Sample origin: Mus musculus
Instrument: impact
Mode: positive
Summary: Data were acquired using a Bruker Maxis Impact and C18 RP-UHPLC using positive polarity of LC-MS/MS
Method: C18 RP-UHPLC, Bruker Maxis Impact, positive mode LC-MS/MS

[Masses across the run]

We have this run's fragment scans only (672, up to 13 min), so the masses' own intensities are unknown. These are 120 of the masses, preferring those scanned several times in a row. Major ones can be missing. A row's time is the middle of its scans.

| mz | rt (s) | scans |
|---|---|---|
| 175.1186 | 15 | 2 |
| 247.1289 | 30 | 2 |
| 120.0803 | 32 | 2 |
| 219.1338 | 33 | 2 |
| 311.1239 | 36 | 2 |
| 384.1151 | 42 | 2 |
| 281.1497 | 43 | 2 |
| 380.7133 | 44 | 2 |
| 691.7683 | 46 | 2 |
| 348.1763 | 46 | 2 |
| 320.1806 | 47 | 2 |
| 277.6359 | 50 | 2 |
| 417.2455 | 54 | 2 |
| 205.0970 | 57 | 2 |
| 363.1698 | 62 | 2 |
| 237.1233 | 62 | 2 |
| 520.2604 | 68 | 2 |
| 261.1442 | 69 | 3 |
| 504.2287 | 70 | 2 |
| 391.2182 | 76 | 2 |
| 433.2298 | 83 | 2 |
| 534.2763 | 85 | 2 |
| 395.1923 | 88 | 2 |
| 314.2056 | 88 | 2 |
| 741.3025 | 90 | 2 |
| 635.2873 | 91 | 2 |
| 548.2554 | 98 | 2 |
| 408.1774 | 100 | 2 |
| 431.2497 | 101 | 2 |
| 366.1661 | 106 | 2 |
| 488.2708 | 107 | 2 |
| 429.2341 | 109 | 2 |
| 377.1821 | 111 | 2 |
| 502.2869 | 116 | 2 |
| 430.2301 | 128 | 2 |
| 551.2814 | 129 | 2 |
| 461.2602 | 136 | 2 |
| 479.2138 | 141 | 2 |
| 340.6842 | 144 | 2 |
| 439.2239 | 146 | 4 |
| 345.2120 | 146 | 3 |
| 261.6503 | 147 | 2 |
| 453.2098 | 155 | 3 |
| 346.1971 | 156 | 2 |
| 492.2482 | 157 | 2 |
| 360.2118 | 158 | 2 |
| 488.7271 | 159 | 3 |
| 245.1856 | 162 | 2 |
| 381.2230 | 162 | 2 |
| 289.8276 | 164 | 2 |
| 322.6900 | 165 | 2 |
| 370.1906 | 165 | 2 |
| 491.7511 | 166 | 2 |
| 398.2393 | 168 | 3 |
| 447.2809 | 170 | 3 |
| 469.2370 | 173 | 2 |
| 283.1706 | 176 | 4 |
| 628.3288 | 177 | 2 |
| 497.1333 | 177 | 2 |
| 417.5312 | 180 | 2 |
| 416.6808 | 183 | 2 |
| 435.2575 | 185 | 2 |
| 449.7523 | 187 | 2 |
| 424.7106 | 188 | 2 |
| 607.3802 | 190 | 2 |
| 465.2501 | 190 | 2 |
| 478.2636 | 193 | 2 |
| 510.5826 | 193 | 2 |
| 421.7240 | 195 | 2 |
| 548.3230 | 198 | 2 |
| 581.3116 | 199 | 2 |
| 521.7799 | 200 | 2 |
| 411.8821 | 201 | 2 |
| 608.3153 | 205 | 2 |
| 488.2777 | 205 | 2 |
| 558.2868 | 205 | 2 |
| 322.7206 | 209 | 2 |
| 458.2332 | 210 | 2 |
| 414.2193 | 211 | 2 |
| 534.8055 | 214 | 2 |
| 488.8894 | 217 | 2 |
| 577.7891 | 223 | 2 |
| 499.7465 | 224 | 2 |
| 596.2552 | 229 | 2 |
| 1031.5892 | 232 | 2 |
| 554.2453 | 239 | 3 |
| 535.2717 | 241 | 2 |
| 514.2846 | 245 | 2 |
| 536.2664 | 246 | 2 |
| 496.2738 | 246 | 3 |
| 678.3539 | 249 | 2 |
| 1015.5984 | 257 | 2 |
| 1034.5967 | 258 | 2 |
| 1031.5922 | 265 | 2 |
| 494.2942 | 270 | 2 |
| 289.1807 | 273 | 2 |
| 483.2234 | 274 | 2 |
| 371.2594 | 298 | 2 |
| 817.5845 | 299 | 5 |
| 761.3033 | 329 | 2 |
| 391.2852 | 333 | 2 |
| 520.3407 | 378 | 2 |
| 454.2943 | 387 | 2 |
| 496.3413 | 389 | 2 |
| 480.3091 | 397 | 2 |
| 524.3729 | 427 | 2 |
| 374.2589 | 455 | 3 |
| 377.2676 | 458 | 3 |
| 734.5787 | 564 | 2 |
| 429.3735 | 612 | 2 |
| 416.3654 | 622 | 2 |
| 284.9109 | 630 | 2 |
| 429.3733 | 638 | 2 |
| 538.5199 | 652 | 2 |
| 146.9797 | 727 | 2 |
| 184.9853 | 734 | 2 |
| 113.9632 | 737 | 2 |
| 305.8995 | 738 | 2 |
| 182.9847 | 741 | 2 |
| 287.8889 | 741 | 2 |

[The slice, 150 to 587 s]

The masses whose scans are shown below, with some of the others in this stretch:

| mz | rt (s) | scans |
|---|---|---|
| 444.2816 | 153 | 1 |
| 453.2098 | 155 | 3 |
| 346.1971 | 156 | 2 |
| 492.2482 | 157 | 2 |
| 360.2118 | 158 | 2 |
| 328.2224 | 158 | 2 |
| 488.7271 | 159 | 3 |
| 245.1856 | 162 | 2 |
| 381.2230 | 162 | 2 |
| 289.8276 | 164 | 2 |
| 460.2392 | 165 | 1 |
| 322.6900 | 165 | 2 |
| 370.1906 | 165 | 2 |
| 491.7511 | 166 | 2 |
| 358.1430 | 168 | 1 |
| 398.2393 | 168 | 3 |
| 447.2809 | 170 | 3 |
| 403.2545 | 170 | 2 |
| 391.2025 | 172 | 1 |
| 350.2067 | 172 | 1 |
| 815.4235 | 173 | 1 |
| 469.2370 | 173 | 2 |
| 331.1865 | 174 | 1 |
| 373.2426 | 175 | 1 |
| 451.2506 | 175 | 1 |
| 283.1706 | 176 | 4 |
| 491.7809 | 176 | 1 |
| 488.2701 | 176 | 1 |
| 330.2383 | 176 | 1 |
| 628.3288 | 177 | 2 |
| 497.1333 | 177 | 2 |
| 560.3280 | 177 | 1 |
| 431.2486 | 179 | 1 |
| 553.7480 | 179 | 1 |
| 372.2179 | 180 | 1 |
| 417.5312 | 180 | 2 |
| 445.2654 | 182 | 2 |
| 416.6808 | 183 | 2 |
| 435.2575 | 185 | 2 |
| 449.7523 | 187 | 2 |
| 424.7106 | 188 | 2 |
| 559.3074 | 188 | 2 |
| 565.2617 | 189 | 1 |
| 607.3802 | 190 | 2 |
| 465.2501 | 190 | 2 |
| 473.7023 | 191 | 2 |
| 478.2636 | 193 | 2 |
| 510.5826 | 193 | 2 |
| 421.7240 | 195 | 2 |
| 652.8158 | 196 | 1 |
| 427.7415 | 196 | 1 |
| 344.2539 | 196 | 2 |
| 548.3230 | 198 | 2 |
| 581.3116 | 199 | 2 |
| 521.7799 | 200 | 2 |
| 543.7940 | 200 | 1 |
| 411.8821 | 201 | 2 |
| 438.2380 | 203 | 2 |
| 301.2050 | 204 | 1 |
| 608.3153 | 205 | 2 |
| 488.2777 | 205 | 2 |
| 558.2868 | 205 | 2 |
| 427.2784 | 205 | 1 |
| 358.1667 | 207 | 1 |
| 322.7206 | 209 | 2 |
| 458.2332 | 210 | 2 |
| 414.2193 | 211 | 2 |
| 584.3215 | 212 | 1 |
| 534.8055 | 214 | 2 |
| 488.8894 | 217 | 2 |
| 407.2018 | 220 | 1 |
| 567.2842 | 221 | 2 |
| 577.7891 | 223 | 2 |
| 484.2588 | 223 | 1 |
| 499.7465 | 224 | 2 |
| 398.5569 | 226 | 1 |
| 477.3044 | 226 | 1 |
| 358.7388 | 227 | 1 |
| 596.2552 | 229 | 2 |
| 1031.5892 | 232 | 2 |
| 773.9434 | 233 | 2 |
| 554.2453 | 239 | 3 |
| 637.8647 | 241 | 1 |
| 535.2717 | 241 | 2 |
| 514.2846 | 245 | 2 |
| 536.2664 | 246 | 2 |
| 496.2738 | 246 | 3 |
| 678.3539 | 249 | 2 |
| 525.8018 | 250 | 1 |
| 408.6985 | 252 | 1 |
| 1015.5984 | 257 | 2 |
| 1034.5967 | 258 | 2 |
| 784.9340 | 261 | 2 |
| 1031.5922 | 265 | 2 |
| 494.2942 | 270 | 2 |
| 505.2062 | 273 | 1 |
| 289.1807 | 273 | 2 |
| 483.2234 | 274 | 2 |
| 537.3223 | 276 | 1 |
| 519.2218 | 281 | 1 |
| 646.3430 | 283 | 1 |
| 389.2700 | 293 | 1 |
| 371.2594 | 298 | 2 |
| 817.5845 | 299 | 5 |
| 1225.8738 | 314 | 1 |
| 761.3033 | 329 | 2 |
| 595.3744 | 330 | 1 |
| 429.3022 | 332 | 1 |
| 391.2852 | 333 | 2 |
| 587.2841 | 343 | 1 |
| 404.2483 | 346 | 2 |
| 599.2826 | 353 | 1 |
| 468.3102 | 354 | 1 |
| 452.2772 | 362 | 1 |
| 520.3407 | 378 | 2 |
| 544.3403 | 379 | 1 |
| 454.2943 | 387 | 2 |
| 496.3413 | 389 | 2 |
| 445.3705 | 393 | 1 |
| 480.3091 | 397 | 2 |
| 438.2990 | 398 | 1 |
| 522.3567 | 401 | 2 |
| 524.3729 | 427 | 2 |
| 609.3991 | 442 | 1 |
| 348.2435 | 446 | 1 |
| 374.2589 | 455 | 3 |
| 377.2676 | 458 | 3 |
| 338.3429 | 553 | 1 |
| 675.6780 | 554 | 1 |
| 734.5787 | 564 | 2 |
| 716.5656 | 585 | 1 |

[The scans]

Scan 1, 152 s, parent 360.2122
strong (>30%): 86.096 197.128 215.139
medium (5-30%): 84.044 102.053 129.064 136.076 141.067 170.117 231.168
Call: [M+H]+ of C16H29N3O6; a weak lead is Glu-Val-Leu, CC(C)CC(NC(=O)C(NC(=O)C(N)CCC(=O)O)C(C)C)C(=O)O or something close to it.
Peak formulas, by exact mass:
- 84.044: C4H6NO+
- 86.096: C5H12N+
- 136.076: C8H10NO+
- 170.117: C9H16NO2+
- 197.128: C10H17N2O2+
- 215.139: C10H19N2O3+
- 231.168: C11H23N2O3+
Structure candidates for C16H29N3O6 [M+H]+, most likely first:
- Glu-Val-Leu, CC(C)CC(NC(=O)C(NC(=O)C(N)CCC(=O)O)C(C)C)C(=O)O 0.11
- Glu-Leu-Val, CC(C)CC(NC(=O)C(N)CCC(=O)O)C(=O)NC(C(=O)O)C(C)C 0.09
- Glu-Val-Ile, CCC(C)C(NC(=O)C(NC(=O)C(N)CCC(=O)O)C(C)C)C(=O)O 0.04
- Glu-Ile-Val, CCC(C)C(NC(=O)C(N)CCC(=O)O)C(=O)NC(C(=O)O)C(C)C 0.04
- other 0.72

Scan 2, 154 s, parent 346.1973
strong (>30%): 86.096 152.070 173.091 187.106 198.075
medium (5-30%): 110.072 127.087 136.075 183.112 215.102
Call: Tentative composition C15H28N3O6+.
Peak formulas, by exact mass:
- 86.096: C5H12N+
- 110.072: C5H8N3+
- 127.087: C6H11N2O+
- 136.075: C8H10NO+
- 152.070: C8H10NO2+
- 173.091: C7H13N2O3+
- 183.112: C9H15N2O2+
- 187.106: C8H15N2O3+
- 198.075: C9H12NO4+
- 215.102: C9H15N2O4+
Structure candidates for C15H27N3O6 [M+H]+, most likely first:
- Leu-Asp-Val, CC(C)CC(N)C(=O)NC(CC(=O)O)C(=O)NC(C(=O)O)C(C)C 0.34
- Ile-Asp-Val, CCC(C)C(N)C(=O)NC(CC(=O)O)C(=O)NC(C(=O)O)C(C)C 0.03
- other 0.63

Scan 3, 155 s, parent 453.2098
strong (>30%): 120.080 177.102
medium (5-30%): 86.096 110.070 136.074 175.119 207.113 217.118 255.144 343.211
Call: Low-mass fragments fit 86.096 C5H12N+. No confident formula. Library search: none.

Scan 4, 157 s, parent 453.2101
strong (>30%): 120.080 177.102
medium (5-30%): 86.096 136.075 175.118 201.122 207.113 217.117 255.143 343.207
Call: Low-mass fragments fit 86.096 C5H12N+. No confident formula. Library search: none.

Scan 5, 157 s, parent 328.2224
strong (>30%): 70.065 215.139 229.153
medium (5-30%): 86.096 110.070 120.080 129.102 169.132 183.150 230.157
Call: [M+H]+ of C16H29N3O4; a weak lead is CCC(C)C(NC(=O)C1CCCN1C(=O)C(N)C(C)C)C(=O)O or something close to it.
Peak formulas, by exact mass:
- 70.065: C4H8N+
- 86.096: C5H12N+
- 110.070: C5H8N3+
- 169.132: C9H17N2O+
- 183.150: C10H19N2O+
- 215.139: C10H19N2O3+
- 229.153: C11H21N2O3+
Structure candidates for C16H29N3O4 [M+H]+, most likely first:
- CCC(C)C(NC(=O)C1CCCN1C(=O)C(N)C(C)C)C(=O)O 0.32
- Diprotin B, CC(C)CC(NC(=O)C1CCCN1C(=O)C(N)C(C)C)C(=O)O 0.21
- Ile-Pro-Val, CCC(C)C(N)C(=O)N1CCCC1C(=O)NC(C(=O)O)C(C)C 0.04
- other 0.43

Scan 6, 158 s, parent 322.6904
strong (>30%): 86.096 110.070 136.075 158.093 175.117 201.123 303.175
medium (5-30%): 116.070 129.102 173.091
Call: Low-mass fragments fit 116.070 C5H10NO2+, 86.096 C5H12N+. No confident formula. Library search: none.

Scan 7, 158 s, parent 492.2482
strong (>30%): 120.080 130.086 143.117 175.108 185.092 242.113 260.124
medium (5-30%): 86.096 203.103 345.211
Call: Likely formula C20H37N5O7S ([M+H]+, ion C20H38N5O7S+). A better scan would help confirm this.
Peak formulas, by exact mass:
- 86.096: C5H12N+
- 130.086: C6H12NO2+
- 143.117: C7H15N2O+
- 175.108: C7H15N2O3+
- 185.092: C8H13N2O3+
- 203.103: C8H15N2O4+
- 242.113: C10H16N3O4+
- 260.124: C10H18N3O5+

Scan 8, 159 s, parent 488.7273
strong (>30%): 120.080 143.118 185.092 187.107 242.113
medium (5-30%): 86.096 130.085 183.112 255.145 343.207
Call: Low-mass fragments fit 86.096 C5H12N+. No confident formula. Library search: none.

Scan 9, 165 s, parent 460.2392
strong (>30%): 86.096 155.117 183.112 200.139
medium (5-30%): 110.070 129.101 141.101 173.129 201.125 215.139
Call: Low-mass fragments fit 86.096 C5H12N+. No confident formula. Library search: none.

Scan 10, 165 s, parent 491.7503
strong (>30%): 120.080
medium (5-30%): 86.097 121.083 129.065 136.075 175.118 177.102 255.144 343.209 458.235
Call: Low-mass fragments fit 86.097 C5H12N+. No confident formula. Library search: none.

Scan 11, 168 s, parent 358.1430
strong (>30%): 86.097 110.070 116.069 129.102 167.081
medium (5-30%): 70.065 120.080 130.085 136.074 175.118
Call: Low-mass fragments fit 86.097 C5H12N+, 70.065 C4H8N+. No confident formula. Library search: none.

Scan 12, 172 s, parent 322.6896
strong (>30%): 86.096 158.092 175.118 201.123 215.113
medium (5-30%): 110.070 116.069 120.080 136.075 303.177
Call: Low-mass fragments fit 86.096 C5H12N+. No confident formula. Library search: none.

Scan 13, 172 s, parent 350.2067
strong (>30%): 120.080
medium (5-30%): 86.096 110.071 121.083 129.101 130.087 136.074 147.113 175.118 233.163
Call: Likely formula C18H27N3O4 ([M+H]+, ion C18H28N3O4+).
Peak formulas, by exact mass:
- 86.096: C5H12N+
- 110.071: C5H8N3+
- 130.087: C6H12NO2+
- 136.074: C8H10NO+
- 147.113: C6H15N2O2+
- 233.163: C14H21N2O+
Structure candidates for C18H27N3O4 [M+H]+, most likely first:
- Phe-Leu-Ala, CC(C)CC(NC(=O)C(N)Cc1ccccc1)C(=O)NC(C)C(=O)O 0.14
- Phe-Ala-Ile, CCC(C)C(NC(=O)C(C)NC(=O)C(N)Cc1ccccc1)C(=O)O 0.07
- Phe-Ile-Ala, CCC(C)C(NC(=O)C(N)Cc1ccccc1)C(=O)NC(C)C(=O)O 0.06
- other 0.73

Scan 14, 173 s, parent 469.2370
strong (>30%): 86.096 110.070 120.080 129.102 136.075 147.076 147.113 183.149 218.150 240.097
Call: Low-mass fragments fit 86.096 C5H12N+. Candidate ion formulas, none certain: C23H37N2O6S+, score 0.12. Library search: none.

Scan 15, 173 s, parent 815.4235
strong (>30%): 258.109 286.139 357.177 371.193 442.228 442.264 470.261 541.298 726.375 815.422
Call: Tentative composition C34H59N10O13+.
Peak formulas, by exact mass:
- 726.375: C31H52N9O11+
- 815.422: C34H59N10O13+ precursor

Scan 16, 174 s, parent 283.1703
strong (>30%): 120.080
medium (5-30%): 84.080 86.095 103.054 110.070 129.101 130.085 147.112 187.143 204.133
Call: Low-mass fragments fit 103.054 C8H7+. No confident formula. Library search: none.

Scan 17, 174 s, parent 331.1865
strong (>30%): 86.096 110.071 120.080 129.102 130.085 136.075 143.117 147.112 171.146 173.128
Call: Low-mass fragments fit 86.096 C5H12N+. No confident formula. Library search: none.

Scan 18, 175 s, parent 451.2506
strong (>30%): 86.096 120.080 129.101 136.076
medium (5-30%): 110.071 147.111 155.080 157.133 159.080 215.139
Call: Low-mass fragments fit 147.111 C6H15N2O2+, 136.076 C8H10NO+, 86.096 C5H12N+. No confident formula. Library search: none.

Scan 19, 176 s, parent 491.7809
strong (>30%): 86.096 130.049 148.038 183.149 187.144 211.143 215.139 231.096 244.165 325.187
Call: Low-mass fragments fit 86.096 C5H12N+. No confident formula. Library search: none.

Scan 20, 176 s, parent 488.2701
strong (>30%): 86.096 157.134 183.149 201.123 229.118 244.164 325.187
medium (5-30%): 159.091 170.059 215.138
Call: Tentative composition C21H38N5O8+.
Peak formulas, by exact mass:
- 86.096: C5H12N+
- 157.134: C8H17N2O+
- 159.091: C10H11N2+
- 170.059: C11H8NO+
- 183.149: C10H19N2O+
- 201.123: C9H17N2O3+
- 215.138: C10H19N2O3+
- 229.118: C10H17N2O4+
- 244.164: C11H22N3O3+

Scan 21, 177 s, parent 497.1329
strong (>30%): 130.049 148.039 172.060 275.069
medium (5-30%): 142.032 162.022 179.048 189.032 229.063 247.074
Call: Likely formula C20H24N4O9S ([M+H]+, ion C20H25N4O9S+). Class: Carboxylic acids and derivatives.
Peak formulas, by exact mass:
- 130.049: C5H8NO3+
- 142.032: C6H8NOS+
- 148.039: C8H6NO2+
- 162.022: C5H8NO3S+
- 172.060: C7H10NO4+
Structure candidates for C20H24N4O9S [M+H]+, most likely first:
- CC(=O)NC(CCC(=O)NC(CSC(=O)c1ccccc1NC=O)C(=O)NCC(=O)O)C(=O)O (in silico) 0.10
- other 0.90

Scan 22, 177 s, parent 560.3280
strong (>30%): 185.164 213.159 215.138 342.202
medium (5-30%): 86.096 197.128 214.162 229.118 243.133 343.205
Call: [M+H]+ of C25H45N5O9; a weak lead is CCC(C)C(NC(=O)C(NC(=O)C(CC(C)C)NC(=O)C(N)CCC(=O)O)C(C)C)C(=O)NC(CO)C(=O)O or something close to it.
Peak formulas, by exact mass:
- 86.096: C5H12N+
- 185.164: C10H21N2O+
- 197.128: C10H17N2O2+
- 213.159: C11H21N2O2+
- 215.138: C10H19N2O3+
- 229.118: C10H17N2O4+
- 243.133: C11H19N2O4+
- 342.202: C16H28N3O5+

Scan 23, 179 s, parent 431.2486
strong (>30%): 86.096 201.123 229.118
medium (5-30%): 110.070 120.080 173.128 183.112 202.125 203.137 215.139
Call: Likely formula C19H34N4O7 ([M+H]+, ion C19H35N4O7+).
Peak formulas, by exact mass:
- 86.096: C5H12N+
- 110.070: C5H8N3+
- 173.128: C8H17N2O2+
- 183.112: C9H15N2O2+
- 201.123: C9H17N2O3+
- 203.137: C9H19N2O3+
- 215.139: C10H19N2O3+
- 229.118: C10H17N2O4+

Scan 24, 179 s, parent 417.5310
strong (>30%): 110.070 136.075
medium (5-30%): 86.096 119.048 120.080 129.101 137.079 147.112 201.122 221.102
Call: Low-mass fragments fit 86.096 C5H12N+. No confident formula. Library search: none.

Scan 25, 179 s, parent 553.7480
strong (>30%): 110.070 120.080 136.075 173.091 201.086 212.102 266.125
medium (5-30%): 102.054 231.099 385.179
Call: Low-mass fragments fit 102.054 C4H8NO2+. No confident formula. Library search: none.

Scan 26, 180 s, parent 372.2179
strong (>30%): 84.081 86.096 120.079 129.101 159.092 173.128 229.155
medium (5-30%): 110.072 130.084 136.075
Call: Low-mass fragments fit 86.096 C5H12N+, 84.081 C5H10N+. No confident formula. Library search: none.

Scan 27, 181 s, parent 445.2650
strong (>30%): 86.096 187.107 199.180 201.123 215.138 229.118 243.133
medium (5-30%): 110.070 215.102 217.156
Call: Likely formula C20H36N4O7 ([M+H]+, ion C20H37N4O7+).
Peak formulas, by exact mass:
- 86.096: C5H12N+
- 110.070: C5H8N3+
- 187.107: C8H15N2O3+
- 199.180: C11H23N2O+
- 201.123: C9H17N2O3+
- 215.102: C9H15N2O4+
- 215.138: C10H19N2O3+
- 217.156: C10H21N2O3+
- 229.118: C10H17N2O4+
- 243.133: C11H19N2O4+

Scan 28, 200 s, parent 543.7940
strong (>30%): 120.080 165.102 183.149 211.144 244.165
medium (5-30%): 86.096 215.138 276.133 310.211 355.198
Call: Low-mass fragments fit 86.096 C5H12N+. No confident formula. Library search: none.

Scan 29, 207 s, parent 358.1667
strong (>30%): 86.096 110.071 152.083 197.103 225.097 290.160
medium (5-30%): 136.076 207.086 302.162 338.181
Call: Low-mass fragments fit 86.096 C5H12N+. No confident formula. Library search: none.

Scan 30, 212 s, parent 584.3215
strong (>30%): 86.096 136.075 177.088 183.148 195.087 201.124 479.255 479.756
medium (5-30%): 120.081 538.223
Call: Low-mass fragments fit 86.096 C5H12N+. No confident formula. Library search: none.

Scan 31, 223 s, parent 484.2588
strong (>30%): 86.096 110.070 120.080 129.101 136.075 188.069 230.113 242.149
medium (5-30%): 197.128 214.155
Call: Low-mass fragments fit 86.096 C5H12N+. No confident formula. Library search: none.

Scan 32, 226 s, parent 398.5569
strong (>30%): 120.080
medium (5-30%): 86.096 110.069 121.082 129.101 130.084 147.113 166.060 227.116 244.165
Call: Low-mass fragments fit 86.096 C5H12N+. No confident formula. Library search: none.

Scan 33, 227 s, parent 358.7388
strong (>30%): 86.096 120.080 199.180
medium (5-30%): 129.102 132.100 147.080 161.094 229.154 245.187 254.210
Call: Low-mass fragments fit 86.096 C5H12N+. No confident formula. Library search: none.

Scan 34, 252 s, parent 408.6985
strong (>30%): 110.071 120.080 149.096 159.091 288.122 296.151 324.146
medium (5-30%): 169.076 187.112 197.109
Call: No confident formula. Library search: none.

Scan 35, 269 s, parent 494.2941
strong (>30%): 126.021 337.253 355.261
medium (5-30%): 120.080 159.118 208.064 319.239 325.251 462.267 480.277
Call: Level 4: C27H44NO5S+.
Peak formulas, by exact mass:
- 126.021: C2H8NO3S+
- 159.118: C12H15+
- 208.064: C7H14NO4S+
- 319.239: C24H31+
- 325.251: C23H33O+
- 355.261: C24H35O2+
- 462.267: C26H40NO4S+
- 480.277: C26H42NO5S+

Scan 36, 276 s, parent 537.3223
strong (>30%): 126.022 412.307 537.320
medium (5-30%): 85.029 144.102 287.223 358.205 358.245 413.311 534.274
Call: Likely formula C25H48N2O8S ([M+H]+, ion C25H49N2O8S+). Class: Fatty Acyls.
Peak formulas, by exact mass:
- 85.029: C4H5O2+
- 126.022: C2H8NO3S+
- 144.102: C7H14NO2+
- 287.223: C16H31O4+
- 358.205: C18H32NO4S+
- 412.307: C23H42NO5+
- 537.320: C25H49N2O8S+ precursor
Structure candidates for C25H48N2O8S [M+H]+, most likely first:
- C[N+](C)(C)CC(CC(=O)[O-])OC(=O)CCCCCCCCCCCCCCC(=O)NCCS(=O)(=O)O (in silico) 0.19
- other 0.81

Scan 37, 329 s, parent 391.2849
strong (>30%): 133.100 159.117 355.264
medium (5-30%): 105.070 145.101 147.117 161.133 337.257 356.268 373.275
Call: Likely formula C24H38O4 ([M+H]+, ion C24H39O4+).
Peak formulas, by exact mass:
- 105.070: C8H9+
- 133.100: C10H13+
- 145.101: C11H13+
- 147.117: C11H15+
- 159.117: C12H15+
- 161.133: C12H17+
- 355.264: C24H35O2+
- 373.275: C24H37O3+
Structure candidates for C24H38O4 [M+H]+, most likely first:
- CC(CCC(=O)O)C1CCC2C3CC(=O)C4CC(O)CCC4(C)C3CCC12C 0.09
- 3beta,7beta-Dihydroxychol-5-en-24-oic Acid, CC(CCC(=O)O)C1CCC2C3C(O)C=C4CC(O)CCC4(C)C3CCC12C 0.05
- other 0.86

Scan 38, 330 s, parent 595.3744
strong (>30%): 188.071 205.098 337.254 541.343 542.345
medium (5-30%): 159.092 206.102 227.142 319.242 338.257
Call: Trp-CA, C35H50N2O6, [M+H]+, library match (level 2). SMILES c12ccccc1[nH]cc2CC(NC(=O)CCC(C)C1CCC2C3C(O)CC4CC(O)CCC4(C)C3CC(O)C12C)C(=O)O.
Peak formulas, by exact mass:
- 159.092: C10H11N2+ tryptophan immonium
- 188.071: C11H10NO2+ (piece *C(Cc1c[nH]c2ccccc12)C(=O)O)
- 205.098: C11H13N2O2+ (piece *NC(Cc1c[nH]c2ccccc12)C(=O)O)
- 227.142: C16H19O+
- 319.242: C24H31+
- 337.254: C24H33O+
- 541.343: C35H45N2O3+

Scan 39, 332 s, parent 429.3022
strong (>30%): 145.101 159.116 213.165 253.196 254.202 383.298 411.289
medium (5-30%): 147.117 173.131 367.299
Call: The ion is C27H41O4+.
Peak formulas, by exact mass:
- 145.101: C11H13+
- 147.117: C11H15+
- 159.116: C12H15+
- 213.165: C16H21+
- 253.196: C19H25+
- 254.202: C19H26+•
- 367.299: C26H39O+
- 411.289: C27H39O3+

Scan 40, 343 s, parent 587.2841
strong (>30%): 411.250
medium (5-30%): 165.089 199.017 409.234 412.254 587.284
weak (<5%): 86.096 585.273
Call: Tentative composition C30H44NaO10+.
Peak formulas, by exact mass:
- 165.089: C8H14NaO2+
- 411.250: C24H36NaO4+
- 587.284: C30H44NaO10+ precursor

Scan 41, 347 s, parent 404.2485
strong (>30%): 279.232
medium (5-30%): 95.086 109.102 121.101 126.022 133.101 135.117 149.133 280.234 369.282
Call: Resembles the [M+H]+ spectrum of FA 18:3 amide of taurine (m/z 386.2360); the precursor differs by +H2O. That gives C20H38NO5S+. Treat the relationship as a lead only.
Peak formulas, by exact mass:
- 95.086: C7H11+
- 109.102: C8H13+
- 121.101: C9H13+
- 126.022: C2H8NO3S+
- 133.101: C10H13+
- 135.117: C10H15+
- 279.232: C18H31O2+

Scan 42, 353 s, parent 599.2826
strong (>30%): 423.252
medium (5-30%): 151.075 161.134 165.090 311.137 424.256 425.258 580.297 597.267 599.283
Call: Tentative composition C34H37N4O6+. The selected precursor is its M+2 isotope peak.

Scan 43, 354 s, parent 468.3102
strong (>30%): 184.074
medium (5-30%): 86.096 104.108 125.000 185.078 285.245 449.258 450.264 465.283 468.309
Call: Lipid: LPC 14:0 (C22H46NO7P, [M+H]+). Branching and the place of the chain on the backbone are not determined.
Peak formulas, by exact mass:
- 86.096: C5H12N+
- 104.108: C5H14NO+
- 125.000: C2H6O4P+
- 184.074: C5H15NO4P+
- 468.309: C22H47NO7P+ precursor

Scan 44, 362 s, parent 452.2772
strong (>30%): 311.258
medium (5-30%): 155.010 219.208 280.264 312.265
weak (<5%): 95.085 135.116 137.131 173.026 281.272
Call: [M+H]+ of LPE 16:1, C21H42NO7P (rule-based lipid annotation).
Peak formulas, by exact mass:
- 95.085: C7H11+
- 155.010: C3H8O5P+
- 280.264: C18H34NO+
- 311.258: C19H35O3+

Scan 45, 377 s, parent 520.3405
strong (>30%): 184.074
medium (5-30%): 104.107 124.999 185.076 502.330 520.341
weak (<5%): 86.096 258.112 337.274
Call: Level 3: LPC 18:2 | C26H50NO7P | [M+H]+.
Peak formulas, by exact mass:
- 104.107: C5H14NO+
- 124.999: C2H6O4P+
- 184.074: C5H15NO4P+
- 502.330: C26H49NO6P+
- 520.341: C26H51NO7P+ precursor

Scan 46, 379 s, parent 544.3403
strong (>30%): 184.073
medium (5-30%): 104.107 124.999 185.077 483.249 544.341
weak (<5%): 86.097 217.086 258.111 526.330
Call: lysophosphatidylcholine; LPC 20:4; C28H50NO7P; [M+H]+.
Peak formulas, by exact mass:
- 104.107: C5H14NO+
- 124.999: C2H6O4P+
- 184.073: C5H15NO4P+
- 526.330: C28H49NO6P+
- 544.341: C28H51NO7P+ precursor

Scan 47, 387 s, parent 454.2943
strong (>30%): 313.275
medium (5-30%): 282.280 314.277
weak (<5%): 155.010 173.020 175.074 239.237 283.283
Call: lysophosphatidylethanolamine; LPE 16:0; C21H44NO7P; [M+H]+.
Peak formulas, by exact mass:
- 155.010: C3H8O5P+
- 282.280: C18H36NO+
- 313.275: C19H37O3+

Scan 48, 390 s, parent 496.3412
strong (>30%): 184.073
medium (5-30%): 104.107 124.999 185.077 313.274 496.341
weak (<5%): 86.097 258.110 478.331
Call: LPC 16:0, C24H50NO7P, [M+H]+; lysophosphatidylcholine by its class-specific fragments.
Peak formulas, by exact mass:
- 86.097: C5H12N+
- 104.107: C5H14NO+
- 124.999: C2H6O4P+
- 184.073: C5H15NO4P+
- 313.274: C19H37O3+
- 496.341: C24H51NO7P+ precursor

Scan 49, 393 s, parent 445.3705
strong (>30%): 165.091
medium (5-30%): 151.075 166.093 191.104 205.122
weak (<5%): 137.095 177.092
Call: Likely formula C29H48O3 ([M+H]+, ion C29H49O3+).
Peak formulas, by exact mass:
- 151.075: C9H11O2+
- 165.091: C10H13O2+
- 205.122: C13H17O2+
Structure candidates for C29H48O3 [M+H]+, most likely first:
- Cc1c(C)c2c(c(C)c1O)CCC(C)(CCCC(C)CCCC(C)CCCC(C)C=O)O2 (in silico) 0.09
- Cc1c(C)c2c(c(C)c1O)CCC(C)(CCCC(C)CCCC(C)CCCC1(C)CO1)O2 (in silico) 0.04
- Cc1c(C)c2c(c(C)c1O)CC(=O)C(C)(CCCC(C)CCCC(C)CCCC(C)C)O2 0.03
- other 0.84

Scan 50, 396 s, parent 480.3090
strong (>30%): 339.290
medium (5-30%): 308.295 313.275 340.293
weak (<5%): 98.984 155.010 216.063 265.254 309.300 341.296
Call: Level 3: LPE 18:1 | C23H46NO7P | [M+H]+.
Peak formulas, by exact mass:
- 308.295: C20H38NO+
- 313.275: C19H37O3+
- 339.290: C21H39O3+

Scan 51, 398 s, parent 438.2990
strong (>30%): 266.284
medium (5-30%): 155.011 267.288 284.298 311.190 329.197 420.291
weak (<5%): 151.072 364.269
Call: Likely formula C21H44NO6P ([M+H]+, ion C21H45NO6P+).
Peak formulas, by exact mass:
- 266.284: C18H36N+

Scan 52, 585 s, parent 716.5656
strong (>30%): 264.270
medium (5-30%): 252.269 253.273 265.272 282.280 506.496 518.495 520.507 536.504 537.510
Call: Likely the lipid HexCer 34:1;O3 (C40H77NO9, [M+H]+).
Peak formulas, by exact mass:
- 252.269: C17H34N+
- 264.270: C18H34N+
- 282.280: C18H36NO+
- 518.495: C34H64NO2+
- 520.507: C34H66NO2+
- 536.504: C34H66NO3+

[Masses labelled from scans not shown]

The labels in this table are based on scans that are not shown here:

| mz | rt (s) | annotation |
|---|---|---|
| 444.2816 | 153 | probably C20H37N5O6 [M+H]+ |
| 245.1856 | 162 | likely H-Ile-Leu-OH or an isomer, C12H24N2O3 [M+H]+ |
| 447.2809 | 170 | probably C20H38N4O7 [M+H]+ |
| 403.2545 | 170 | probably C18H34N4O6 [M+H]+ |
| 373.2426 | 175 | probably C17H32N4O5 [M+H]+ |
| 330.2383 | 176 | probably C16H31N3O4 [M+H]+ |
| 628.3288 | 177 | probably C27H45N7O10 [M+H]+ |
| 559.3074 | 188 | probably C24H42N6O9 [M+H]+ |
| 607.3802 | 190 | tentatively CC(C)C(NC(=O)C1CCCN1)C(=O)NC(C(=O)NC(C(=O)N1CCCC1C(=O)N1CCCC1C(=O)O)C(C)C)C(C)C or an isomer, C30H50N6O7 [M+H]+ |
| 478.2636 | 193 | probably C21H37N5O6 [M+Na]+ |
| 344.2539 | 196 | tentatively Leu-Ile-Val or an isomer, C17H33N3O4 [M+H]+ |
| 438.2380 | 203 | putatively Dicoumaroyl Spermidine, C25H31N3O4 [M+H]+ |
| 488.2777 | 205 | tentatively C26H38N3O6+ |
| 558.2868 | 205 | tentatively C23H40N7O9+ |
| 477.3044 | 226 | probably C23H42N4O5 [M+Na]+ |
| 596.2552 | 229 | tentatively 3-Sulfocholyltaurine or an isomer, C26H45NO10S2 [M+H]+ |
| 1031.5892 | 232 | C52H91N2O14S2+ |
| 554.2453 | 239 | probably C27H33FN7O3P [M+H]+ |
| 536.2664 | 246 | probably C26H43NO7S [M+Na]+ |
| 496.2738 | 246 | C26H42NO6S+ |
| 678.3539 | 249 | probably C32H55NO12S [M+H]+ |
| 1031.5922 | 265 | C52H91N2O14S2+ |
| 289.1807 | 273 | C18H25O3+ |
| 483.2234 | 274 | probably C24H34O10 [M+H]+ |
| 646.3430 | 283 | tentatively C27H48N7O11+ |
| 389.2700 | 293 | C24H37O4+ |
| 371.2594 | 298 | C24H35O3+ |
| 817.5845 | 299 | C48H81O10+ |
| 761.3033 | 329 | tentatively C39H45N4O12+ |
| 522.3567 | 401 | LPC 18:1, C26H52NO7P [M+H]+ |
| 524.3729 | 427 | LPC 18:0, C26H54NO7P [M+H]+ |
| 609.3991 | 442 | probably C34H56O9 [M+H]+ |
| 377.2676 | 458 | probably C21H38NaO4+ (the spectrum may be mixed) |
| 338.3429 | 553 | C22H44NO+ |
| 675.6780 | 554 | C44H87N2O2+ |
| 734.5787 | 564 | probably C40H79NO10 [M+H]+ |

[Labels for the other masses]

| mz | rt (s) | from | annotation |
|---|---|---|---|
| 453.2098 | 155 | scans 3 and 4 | unassigned |
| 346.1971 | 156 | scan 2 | tentatively C15H28N3O6+ |
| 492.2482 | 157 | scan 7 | probably C20H37N5O7S [M+H]+ |
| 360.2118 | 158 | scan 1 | tentatively Glu-Val-Leu or an isomer, C16H29N3O6 [M+H]+ |
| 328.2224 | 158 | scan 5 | tentatively CCC(C)C(NC(=O)C1CCCN1C(=O)C(N)C(C)C)C(=O)O or an isomer, C16H29N3O4 [M+H]+ |
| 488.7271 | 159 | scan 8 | unassigned |
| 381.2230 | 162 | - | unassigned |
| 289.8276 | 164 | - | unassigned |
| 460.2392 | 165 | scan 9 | unassigned |
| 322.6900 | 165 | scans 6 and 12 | unassigned |
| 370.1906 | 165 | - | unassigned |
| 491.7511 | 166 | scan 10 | unassigned |
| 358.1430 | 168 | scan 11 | unassigned |
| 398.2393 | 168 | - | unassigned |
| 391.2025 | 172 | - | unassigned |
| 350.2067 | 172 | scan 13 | probably C18H27N3O4 [M+H]+ |
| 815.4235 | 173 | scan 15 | tentatively C34H59N10O13+ |
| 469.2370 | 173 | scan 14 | unassigned |
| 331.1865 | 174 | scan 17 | unassigned |
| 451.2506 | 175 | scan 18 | unassigned |
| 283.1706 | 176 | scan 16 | unassigned |
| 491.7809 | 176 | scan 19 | unassigned |
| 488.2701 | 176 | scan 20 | tentatively C21H38N5O8+ |
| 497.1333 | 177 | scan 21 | probably C20H24N4O9S [M+H]+ |
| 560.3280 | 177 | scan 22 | tentatively CCC(C)C(NC(=O)C(NC(=O)C(CC(C)C)NC(=O)C(N)CCC(=O)O)C(C)C)C(=O)NC(CO)C(=O)O or an isomer, C25H45N5O9 [M+H]+ |
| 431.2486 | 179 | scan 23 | probably C19H34N4O7 [M+H]+ |
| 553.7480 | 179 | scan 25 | unassigned |
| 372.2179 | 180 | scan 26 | unassigned |
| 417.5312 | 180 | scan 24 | unassigned |
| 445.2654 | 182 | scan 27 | probably C20H36N4O7 [M+H]+ |
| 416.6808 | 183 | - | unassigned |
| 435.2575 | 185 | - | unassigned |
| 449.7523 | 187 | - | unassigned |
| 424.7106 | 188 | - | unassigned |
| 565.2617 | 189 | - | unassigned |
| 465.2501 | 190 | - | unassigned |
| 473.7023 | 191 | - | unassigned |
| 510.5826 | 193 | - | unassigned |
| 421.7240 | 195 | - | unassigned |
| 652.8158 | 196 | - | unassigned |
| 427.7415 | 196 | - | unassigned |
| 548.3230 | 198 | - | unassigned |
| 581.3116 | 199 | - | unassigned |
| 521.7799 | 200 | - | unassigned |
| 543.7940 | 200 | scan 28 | unassigned |
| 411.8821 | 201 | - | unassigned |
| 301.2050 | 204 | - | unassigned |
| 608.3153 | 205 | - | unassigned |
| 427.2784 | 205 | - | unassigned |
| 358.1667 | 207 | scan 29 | unassigned |
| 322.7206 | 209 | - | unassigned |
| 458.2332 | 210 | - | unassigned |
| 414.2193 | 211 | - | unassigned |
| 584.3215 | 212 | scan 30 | unassigned |
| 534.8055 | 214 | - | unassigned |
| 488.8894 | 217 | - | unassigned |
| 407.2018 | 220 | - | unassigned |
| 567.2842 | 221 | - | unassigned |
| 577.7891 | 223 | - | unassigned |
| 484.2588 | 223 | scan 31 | unassigned |
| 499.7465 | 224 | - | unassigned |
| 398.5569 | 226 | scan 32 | unassigned |
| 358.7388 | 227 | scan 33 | unassigned |
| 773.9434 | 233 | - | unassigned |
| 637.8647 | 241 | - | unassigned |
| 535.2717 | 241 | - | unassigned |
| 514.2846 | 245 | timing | probably [M+H]+ of the molecule that gives 536.2664 (C26H43NO7S) |
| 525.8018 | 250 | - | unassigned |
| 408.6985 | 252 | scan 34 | unassigned |
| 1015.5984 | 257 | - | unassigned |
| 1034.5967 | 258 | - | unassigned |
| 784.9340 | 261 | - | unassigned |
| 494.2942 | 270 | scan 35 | C27H44NO5S+ |
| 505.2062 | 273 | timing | probably [M+Na]+ of the molecule that gives 483.2234 (C24H34O10) |
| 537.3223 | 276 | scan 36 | probably C25H48N2O8S [M+H]+ |
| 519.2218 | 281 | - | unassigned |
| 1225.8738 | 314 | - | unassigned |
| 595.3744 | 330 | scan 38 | putatively Trp-CA, C35H50N2O6 [M+H]+ |
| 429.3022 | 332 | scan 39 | C27H41O4+ |
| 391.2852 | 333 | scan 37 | probably C24H38O4 [M+H]+ |
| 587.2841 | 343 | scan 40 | tentatively C30H44NaO10+ |
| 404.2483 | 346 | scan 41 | C20H38NO5S+ |
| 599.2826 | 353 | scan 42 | perhaps an isotope peak of C34H37N4O6+ |
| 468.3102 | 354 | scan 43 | LPC 14:0, C22H46NO7P [M+H]+ |
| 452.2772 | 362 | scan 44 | LPE 16:1, C21H42NO7P [M+H]+ |
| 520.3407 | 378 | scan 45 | LPC 18:2, C26H50NO7P [M+H]+ |
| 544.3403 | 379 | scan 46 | LPC 20:4, C28H50NO7P [M+H]+ |
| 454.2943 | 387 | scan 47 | LPE 16:0, C21H44NO7P [M+H]+ |
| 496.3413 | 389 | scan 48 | LPC 16:0, C24H50NO7P [M+H]+ |
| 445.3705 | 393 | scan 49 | probably C29H48O3 [M+H]+ |
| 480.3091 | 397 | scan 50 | LPE 18:1, C23H46NO7P [M+H]+ |
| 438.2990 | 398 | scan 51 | probably C21H44NO6P [M+H]+ |
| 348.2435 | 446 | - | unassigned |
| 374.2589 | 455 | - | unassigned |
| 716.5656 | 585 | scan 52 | likely HexCer 34:1;O3, C40H77NO9 [M+H]+ |

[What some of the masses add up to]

- At 246 s, 2 masses probably come from one molecule, C26H43NO7S: 536.2664 [M+Na]+ and 514.2846 [M+H]+.
- At 274 s, 2 masses probably come from one molecule, C24H34O10: 483.2234 [M+H]+ and 505.2062 [M+Na]+.